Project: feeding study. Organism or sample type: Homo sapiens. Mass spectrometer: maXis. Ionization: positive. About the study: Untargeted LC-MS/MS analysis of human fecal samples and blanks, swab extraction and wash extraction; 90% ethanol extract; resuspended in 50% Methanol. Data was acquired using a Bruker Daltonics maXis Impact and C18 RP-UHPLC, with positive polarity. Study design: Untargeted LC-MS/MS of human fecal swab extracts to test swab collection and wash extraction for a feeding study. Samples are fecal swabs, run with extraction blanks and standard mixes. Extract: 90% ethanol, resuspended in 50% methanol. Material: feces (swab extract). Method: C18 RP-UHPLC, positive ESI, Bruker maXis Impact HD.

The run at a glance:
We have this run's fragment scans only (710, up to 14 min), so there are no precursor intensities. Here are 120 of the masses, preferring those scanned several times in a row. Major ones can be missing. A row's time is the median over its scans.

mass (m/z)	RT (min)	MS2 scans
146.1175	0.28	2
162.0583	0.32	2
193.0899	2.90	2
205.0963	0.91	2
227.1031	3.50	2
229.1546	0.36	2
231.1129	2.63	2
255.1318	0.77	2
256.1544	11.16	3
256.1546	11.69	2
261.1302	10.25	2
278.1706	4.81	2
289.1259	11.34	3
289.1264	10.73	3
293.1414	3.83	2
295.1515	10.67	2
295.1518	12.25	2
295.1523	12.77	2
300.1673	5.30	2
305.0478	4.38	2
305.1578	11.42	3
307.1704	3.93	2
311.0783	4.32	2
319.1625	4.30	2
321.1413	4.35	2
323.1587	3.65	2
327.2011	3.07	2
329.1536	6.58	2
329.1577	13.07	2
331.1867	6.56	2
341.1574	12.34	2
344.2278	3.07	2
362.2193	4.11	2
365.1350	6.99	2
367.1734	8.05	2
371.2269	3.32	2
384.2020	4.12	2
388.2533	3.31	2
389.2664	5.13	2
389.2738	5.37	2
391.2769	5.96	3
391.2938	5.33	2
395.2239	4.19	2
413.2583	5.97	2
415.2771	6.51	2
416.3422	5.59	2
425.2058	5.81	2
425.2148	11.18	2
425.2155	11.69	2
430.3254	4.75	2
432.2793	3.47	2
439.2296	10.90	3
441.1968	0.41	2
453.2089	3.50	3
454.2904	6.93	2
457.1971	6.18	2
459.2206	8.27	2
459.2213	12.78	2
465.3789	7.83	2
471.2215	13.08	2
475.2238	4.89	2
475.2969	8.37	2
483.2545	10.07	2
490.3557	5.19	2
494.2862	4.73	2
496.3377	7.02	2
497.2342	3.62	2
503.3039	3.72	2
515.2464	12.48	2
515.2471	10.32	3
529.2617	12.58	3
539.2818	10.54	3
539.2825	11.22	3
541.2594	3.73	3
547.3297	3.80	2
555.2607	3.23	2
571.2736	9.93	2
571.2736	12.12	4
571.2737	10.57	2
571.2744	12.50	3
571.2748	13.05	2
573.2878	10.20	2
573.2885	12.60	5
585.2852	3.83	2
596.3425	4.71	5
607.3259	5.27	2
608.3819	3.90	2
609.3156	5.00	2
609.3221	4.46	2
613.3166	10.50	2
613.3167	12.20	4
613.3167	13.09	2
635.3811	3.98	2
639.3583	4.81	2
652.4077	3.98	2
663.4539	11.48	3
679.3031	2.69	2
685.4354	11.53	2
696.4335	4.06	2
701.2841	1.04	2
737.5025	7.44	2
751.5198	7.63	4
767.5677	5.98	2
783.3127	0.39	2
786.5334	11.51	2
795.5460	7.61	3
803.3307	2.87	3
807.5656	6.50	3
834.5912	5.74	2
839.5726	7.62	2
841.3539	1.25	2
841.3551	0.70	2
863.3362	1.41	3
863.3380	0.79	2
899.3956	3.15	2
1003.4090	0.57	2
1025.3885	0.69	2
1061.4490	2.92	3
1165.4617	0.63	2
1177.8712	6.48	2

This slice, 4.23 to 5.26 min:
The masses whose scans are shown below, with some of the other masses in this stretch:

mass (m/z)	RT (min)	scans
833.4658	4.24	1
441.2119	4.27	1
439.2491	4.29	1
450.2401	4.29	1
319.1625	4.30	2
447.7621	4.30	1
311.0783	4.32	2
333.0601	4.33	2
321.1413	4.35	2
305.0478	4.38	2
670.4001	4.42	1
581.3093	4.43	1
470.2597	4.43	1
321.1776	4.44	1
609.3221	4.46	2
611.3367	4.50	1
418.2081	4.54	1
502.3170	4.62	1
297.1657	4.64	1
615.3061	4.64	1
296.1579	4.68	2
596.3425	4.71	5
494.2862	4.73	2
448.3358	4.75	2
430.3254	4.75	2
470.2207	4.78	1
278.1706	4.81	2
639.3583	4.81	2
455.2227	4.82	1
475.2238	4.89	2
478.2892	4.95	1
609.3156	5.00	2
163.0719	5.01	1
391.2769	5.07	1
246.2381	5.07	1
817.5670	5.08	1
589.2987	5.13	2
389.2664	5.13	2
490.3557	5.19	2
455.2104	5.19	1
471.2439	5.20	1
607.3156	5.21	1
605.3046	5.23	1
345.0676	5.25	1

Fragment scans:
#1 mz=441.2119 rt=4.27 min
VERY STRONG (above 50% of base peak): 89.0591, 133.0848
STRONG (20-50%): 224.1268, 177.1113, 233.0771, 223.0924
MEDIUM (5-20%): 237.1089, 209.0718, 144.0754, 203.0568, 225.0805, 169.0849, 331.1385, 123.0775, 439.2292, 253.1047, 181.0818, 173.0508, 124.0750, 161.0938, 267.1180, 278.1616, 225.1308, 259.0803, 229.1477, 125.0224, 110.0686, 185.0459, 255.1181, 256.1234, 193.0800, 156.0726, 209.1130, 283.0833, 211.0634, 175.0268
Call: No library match. Ranked ion formulas (unconfirmed): C23H29N4O5+, score 0.11. Fragments with one fitting formula: 89.0591 C4H9O2+.

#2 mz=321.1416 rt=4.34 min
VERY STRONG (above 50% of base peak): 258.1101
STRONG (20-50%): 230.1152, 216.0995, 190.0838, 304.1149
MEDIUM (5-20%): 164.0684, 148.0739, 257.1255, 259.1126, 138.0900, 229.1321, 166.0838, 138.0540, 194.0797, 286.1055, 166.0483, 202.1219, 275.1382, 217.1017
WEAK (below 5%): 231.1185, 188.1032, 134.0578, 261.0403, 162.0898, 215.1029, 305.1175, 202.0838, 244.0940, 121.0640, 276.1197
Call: Ion formula C16H21N2O5+; adduct and structure open. Confidence 1.00.
Assigned peaks: 304.1149: C16H18NO5+ loss of NH3; 286.1055: C16H16NO4+ loss of H2O + NH3; 275.1382: C15H19N2O3+ loss of CH2O2; 258.1101: C15H16NO3+ loss of CH5NO2; 229.1321: C14H17N2O+ loss of C2H4O4; 202.1219: C13H16NO+; 194.0797: C10H12NO3+; 166.0483: C8H8NO3+; 162.0898: C10H12NO+; 148.0739: C9H10NO+; 138.0900: C8H12NO+; 138.0540: C7H8NO2+

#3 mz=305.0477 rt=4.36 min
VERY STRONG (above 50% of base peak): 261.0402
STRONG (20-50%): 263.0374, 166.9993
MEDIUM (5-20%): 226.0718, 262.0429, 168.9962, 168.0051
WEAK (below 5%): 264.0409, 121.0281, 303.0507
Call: Likely metal adduct ion. Confidence 0.54.

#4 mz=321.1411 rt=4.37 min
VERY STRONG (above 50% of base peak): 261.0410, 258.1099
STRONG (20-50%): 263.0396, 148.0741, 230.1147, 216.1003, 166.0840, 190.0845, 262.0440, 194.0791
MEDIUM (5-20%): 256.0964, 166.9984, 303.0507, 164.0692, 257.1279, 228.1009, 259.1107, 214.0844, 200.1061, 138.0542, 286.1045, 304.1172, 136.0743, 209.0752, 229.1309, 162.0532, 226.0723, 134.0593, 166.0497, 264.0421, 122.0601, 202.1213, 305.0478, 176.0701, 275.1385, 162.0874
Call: Ion formula C16H21N2O5+; adduct and structure open. This scan alone may not settle the call. Confidence 0.97.
Assigned peaks: 304.1172: C16H18NO5+ loss of NH3; 286.1045: C16H16NO4+ loss of H2O + NH3; 275.1385: C15H19N2O3+ loss of CH2O2; 258.1099: C15H16NO3+ loss of CH5NO2; 257.1279: C15H17N2O2+ loss of CH2O2 + H2O; 256.0964: C15H14NO3+; 228.1009: C14H14NO2+ loss of C2H7NO3; 226.0723: C10H12NO5+ loss of C6H9N; 216.1003: C13H14NO2+; 214.0844: C13H12NO2+; 202.1213: C13H16NO+; 200.1061: C13H14NO+; 194.0791: C10H12NO3+; 190.0845: C11H12NO2+; 176.0701: C10H10NO2+; 166.0497: C8H8NO3+; 164.0692: C9H10NO2+; 162.0532: C9H8NO2+; 148.0741: C9H10NO+; 138.0542: C7H8NO2+; 136.0743: C8H10NO+; 134.0593: C8H8NO+; 122.0601: C7H8NO+

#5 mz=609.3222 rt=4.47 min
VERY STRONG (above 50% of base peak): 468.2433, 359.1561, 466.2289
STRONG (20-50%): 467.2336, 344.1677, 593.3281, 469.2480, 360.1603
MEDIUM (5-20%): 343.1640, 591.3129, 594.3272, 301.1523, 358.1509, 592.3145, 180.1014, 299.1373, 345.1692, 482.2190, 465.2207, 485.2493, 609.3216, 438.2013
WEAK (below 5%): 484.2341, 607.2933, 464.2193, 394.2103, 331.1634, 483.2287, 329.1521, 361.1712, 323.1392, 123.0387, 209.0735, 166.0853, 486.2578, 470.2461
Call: Likely formula C33H44N4O7 ([M+H]+, ion C33H45N4O7+). Confidence 0.97. Likely class: Tetrapyrroles and derivatives.
Assigned peaks: 609.3216: C33H45N4O7+ precursor; 591.3129: C33H43N4O6+ loss of H2O; 485.2493: C28H37O7+; 484.2341: C27H34NO7+; 482.2190: C27H32NO7+; 468.2433: C26H34N3O5+; 466.2289: C26H32N3O5+; 465.2207: C30H29N2O3+; 438.2013: C24H28N3O5+; 394.2103: C23H28N3O3+; 180.1014: C10H14NO2+

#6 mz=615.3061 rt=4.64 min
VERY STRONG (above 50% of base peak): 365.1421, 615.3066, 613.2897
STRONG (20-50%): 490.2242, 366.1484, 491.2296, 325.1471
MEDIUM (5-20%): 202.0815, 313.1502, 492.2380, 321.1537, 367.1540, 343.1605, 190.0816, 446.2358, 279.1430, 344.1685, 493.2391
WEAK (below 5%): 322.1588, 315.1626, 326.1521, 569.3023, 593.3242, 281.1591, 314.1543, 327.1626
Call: [M+Na]+ of C33H44N4O6; best candidate, uncertain: Urobilinogen, CCC1=C(C)C(Cc2[nH]c(Cc3[nH]c(CC4NC(=O)C(C)=C4CC)c(C)c3CCC(=O)O)c(CCC(=O)O)c2C)NC1=O. Confidence 0.62. Likely class: Tetrapyrroles and derivatives.
Structure candidates for C33H44N4O6 [M+Na]+, most likely first: Urobilinogen, CCC1=C(C)C(Cc2[nH]c(Cc3[nH]c(CC4NC(=O)C(C)=C4CC)c(C)c3CCC(=O)O)c(CCC(=O)O)c2C)NC1=O 62%; CCC1=C(C)C(Cc2[nH]c(Cc3[nH]c(CC4NC(=O)C(CC)=C4C)c(C)c3CCC(=O)O)c(CCC(=O)O)c2C)NC1=O 5%; not listed 33%

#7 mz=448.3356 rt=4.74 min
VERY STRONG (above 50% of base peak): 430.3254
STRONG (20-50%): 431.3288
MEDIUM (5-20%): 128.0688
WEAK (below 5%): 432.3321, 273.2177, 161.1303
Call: Ion formula probably C27H46NO4+. This scan alone may not settle the call.

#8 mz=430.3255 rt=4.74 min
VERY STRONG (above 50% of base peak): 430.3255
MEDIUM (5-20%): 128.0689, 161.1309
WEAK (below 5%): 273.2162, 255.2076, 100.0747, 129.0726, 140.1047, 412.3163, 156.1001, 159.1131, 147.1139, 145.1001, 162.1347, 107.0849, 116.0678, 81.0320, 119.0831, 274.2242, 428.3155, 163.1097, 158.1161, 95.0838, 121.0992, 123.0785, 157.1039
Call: Likely formula C27H43NO3 ([M+H]+, ion C27H44NO3+). Confidence 0.86.
Assigned peaks: 412.3163: C27H42NO2+ loss of H2O; 255.2076: C19H27+; 161.1309: C12H17+; 156.1001: C8H14NO2+; 145.1001: C11H13+; 128.0689: C6H10NO2+; 107.0849: C8H11+; 100.0747: C5H10NO+

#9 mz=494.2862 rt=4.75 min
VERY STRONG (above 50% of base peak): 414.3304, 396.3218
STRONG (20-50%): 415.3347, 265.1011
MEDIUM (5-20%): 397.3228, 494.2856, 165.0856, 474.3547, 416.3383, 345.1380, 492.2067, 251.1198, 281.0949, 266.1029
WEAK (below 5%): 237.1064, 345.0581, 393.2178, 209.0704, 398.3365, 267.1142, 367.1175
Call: Ion formula probably C27H44NO5S+. This scan alone may not settle the call. Some main peaks are unassigned, so the spectrum may be mixed.

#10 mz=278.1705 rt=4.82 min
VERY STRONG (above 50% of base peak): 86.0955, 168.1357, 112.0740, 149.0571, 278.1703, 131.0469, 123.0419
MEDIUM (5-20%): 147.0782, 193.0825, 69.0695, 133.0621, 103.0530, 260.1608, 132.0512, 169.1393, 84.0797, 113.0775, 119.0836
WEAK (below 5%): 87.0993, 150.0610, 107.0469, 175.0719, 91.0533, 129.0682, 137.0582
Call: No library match. No formula scored well. Fragments with one fitting formula: 86.0955 C5H12N+, 84.0797 C5H10N+, 69.0695 C5H9+.

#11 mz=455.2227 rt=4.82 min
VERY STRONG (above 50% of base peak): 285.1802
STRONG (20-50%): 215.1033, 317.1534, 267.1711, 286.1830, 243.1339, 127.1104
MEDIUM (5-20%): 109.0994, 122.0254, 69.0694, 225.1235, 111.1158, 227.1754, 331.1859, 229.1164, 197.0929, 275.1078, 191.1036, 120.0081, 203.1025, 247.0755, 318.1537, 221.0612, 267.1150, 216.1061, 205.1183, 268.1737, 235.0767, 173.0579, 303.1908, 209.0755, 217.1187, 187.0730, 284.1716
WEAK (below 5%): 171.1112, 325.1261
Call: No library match. No formula scored well. Fragments with one fitting formula: 111.1158 C8H15+, 69.0694 C5H9+.

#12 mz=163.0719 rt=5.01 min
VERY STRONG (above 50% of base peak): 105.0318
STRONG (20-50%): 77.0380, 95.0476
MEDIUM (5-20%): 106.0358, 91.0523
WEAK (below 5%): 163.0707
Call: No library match. No formula scored well.

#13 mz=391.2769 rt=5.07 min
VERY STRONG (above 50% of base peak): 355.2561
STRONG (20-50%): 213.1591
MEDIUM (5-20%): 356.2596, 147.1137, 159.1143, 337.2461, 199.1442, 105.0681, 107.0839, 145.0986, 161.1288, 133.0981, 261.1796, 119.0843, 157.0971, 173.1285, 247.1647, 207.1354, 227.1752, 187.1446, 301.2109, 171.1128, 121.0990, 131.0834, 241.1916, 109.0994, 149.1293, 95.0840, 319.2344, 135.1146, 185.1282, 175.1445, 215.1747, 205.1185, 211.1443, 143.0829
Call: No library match. Ranked ion formulas (unconfirmed): C19H39N2O6+, score 0.44. Losses from the precursor: 2 H2O to 355.2561, 3 H2O to 337.2461.

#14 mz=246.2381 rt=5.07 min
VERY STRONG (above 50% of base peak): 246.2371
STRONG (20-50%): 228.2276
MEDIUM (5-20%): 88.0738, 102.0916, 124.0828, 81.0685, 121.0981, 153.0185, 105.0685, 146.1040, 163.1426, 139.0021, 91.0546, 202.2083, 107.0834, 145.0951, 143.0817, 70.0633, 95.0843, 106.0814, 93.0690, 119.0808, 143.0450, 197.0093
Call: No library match. No formula scored well. Losses from the precursor: H2O to 228.2276. Fragments with one fitting formula: 88.0738 C4H10NO+.

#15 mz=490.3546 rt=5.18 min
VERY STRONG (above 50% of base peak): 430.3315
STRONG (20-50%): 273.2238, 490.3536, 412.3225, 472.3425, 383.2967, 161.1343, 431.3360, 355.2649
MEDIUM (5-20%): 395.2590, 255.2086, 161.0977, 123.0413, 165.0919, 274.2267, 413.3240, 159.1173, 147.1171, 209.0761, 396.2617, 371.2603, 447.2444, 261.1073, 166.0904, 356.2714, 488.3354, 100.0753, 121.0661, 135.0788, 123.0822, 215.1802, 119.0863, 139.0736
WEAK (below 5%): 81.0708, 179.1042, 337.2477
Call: Likely formula C29H47NO5 ([M+H]+, ion C29H48NO5+). Confidence 0.89. Likely class: Steroids and steroid derivatives.
Assigned peaks: 490.3536: C29H48NO5+ precursor; 472.3425: C29H46NO4+ loss of H2O; 430.3315: C27H44NO3+ loss of C2H4O2; 412.3225: C27H42NO2+ loss of C2H6O3; 395.2590: C26H35O3+; 383.2967: C26H39O2+; 355.2649: C24H35O2+; 273.2238: C19H29O+; 255.2086: C19H27+; 215.1802: C16H23+; 165.0919: C10H13O2+; 161.0977: C11H13O+; 159.1173: C12H15+; 147.1171: C11H15+; 139.0736: C8H11O2+; 135.0788: C9H11O+; 121.0661: C8H9O+; 119.0863: C9H11+; 100.0753: C5H10NO+; 81.0708: C6H9+
Structure candidates for C29H47NO5 [M+H]+, most likely first: CC(=O)OC1CC(CO)CNC12OC1CC3C4CCC5CC(O)CCC5(C)C4CCC3(C)C1C2C (in silico) 15%; CC(=O)OC1CCC2(C)C(CCC3C2CCC2(C)C3CC3OC4(NCC(CO)CC4O)C(C)C32)C1 (in silico) 3%; not listed 82%

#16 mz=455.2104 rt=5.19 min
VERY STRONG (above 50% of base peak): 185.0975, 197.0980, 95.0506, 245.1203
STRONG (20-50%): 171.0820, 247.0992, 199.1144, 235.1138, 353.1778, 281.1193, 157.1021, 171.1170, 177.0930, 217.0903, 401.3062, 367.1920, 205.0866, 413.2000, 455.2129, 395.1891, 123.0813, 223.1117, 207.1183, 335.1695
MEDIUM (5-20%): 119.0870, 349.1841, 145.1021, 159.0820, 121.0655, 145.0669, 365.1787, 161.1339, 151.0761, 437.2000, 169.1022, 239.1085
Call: Ion formula probably C26H31O7+. This scan alone may not settle the call. Confidence 0.76.
Assigned peaks: 437.2000: C26H29O6+ loss of H2O; 413.2000: C24H29O6+ loss of C2H2O; 395.1891: C24H27O5+ loss of C2H4O2; 367.1920: C23H27O4+ loss of C3H4O3; 353.1778: C22H25O4+; 281.1193: C18H17O3+; 247.0992: C14H15O4+; 239.1085: C16H15O2+; 235.1138: C17H15O+; 223.1117: C16H15O+; 207.1183: C16H15+; 205.0866: C12H13O3+; 197.0980: C14H13O+; 185.0975: C13H13O+; 171.1170: C13H15+; 171.0820: C12H11O+; 169.1022: C13H13+; 161.1339: C12H17+; 159.0820: C11H11O+; 157.1021: C12H13+; 151.0761: C9H11O2+; 145.1021: C11H13+; 121.0655: C8H9O+; 119.0870: C9H11+; 95.0506: C6H7O+

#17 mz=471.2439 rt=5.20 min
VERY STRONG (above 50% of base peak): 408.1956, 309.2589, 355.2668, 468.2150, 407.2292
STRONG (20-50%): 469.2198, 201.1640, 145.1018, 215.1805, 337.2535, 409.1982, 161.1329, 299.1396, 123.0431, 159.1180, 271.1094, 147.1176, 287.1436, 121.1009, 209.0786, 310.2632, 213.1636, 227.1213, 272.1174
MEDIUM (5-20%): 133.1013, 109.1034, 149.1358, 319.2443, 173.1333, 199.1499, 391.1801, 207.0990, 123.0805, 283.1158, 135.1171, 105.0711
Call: Ion formula probably C24H39O7S+. This scan alone may not settle the call. Confidence 0.79.
Assigned peaks: 407.2292: C23H35O4S+ loss of CH2O2 + H2O; 391.1801: C18H31O7S+ loss of C6H8; 355.2668: C21H39O2S+; 337.2535: C21H37OS+; 283.1158: C14H19O6+; 213.1636: C16H21+; 209.0786: C11H13O4+; 207.0990: C12H15O3+; 201.1640: C15H21+; 173.1333: C13H17+; 161.1329: C12H17+; 159.1180: C12H15+; 147.1176: C11H15+; 145.1018: C11H13+; 135.1171: C10H15+; 133.1013: C10H13+; 121.1009: C9H13+; 105.0711: C8H9+
Structure candidates for C24H38O7S [M+H]+, most likely first: CC(CCC(=O)O)C1CCC2C3CCC4CC(OS(=O)(=O)O)CCC4(C)C3CC(=O)C12C (in silico) 10%; not listed 90%

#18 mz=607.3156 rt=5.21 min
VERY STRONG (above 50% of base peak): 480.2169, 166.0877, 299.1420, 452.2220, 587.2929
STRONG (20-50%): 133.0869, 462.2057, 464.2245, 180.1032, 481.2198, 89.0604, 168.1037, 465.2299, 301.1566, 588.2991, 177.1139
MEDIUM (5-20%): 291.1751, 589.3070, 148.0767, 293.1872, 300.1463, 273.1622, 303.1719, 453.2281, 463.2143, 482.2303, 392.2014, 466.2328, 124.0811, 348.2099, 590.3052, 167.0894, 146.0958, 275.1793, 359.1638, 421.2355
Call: Likely formula C33H42N4O7 ([M+H]+, ion C33H43N4O7+). Confidence 0.85.
Assigned peaks: 589.3070: C33H41N4O6+ loss of H2O; 464.2245: C31H30NO3+; 291.1751: C21H23O+; 275.1793: C21H23+; 180.1032: C10H14NO2+; 168.1037: C9H14NO2+; 166.0877: C9H12NO2+; 148.0767: C9H10NO+; 146.0958: C10H12N+

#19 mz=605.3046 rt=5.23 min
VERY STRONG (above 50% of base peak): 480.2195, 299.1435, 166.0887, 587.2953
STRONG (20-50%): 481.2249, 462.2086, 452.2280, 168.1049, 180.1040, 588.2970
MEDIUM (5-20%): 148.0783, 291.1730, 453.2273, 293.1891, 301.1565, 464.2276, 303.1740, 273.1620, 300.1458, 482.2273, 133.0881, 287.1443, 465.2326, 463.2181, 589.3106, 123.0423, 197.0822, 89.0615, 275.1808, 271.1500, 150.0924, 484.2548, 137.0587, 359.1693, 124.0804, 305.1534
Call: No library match. No formula scored well. Losses from the precursor: H2O to 587.2953. Fragments with one fitting formula: 89.0615 C4H9O2+.

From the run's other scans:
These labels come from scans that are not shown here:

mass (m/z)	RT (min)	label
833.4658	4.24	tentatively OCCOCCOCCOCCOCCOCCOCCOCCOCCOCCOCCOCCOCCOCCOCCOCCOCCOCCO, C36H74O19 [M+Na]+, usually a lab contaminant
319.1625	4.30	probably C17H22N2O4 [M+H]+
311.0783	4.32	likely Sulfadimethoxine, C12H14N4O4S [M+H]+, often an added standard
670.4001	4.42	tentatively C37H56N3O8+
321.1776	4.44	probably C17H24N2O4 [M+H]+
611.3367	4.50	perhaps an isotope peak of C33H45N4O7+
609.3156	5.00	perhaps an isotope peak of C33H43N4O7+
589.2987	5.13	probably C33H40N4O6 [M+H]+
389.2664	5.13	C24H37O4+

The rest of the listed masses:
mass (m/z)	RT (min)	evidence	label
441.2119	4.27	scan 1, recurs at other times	unknown (perhaps background, or a peak's tail)
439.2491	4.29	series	probably a PEG-type polymer or detergent, one of a series with steps of C2H4O
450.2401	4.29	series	probably a PEG-type polymer or detergent, one of a series with steps of C2H4O
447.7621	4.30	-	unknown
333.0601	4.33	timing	probably [M+Na]+ of the molecule that gives 311.0783 (likely Sulfadimethoxine), often an added standard
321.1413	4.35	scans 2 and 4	C16H21N2O5+
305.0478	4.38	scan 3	probably a metal adduct ion
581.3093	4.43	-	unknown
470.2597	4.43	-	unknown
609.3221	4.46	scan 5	probably C33H44N4O7 [M+H]+
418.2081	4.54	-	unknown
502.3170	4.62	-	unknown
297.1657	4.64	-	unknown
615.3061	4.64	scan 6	tentatively Urobilinogen, C33H44N4O6 [M+Na]+
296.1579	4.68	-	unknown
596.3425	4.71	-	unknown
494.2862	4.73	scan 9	tentatively C27H44NO5S+ (the spectrum may be mixed)
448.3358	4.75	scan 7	tentatively C27H46NO4+
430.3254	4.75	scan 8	probably C27H43NO3 [M+H]+
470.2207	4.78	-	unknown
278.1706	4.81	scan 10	unknown
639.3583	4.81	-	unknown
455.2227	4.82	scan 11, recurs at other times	unknown (perhaps background, or a peak's tail)
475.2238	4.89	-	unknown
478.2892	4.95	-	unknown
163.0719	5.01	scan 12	unknown
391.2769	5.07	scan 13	unknown
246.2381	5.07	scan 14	unknown
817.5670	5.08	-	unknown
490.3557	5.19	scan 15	probably C29H47NO5 [M+H]+
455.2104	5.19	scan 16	tentatively C26H31O7+
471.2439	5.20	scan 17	tentatively C24H39O7S+
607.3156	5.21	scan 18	probably C33H42N4O7 [M+H]+
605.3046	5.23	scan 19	unknown
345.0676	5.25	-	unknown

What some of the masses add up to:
- At 4.32 min, 2 masses probably come from one molecule, likely Sulfadimethoxine (C12H14N4O4S), often an added standard: 311.0783 [M+H]+ and 333.0601 [M+Na]+.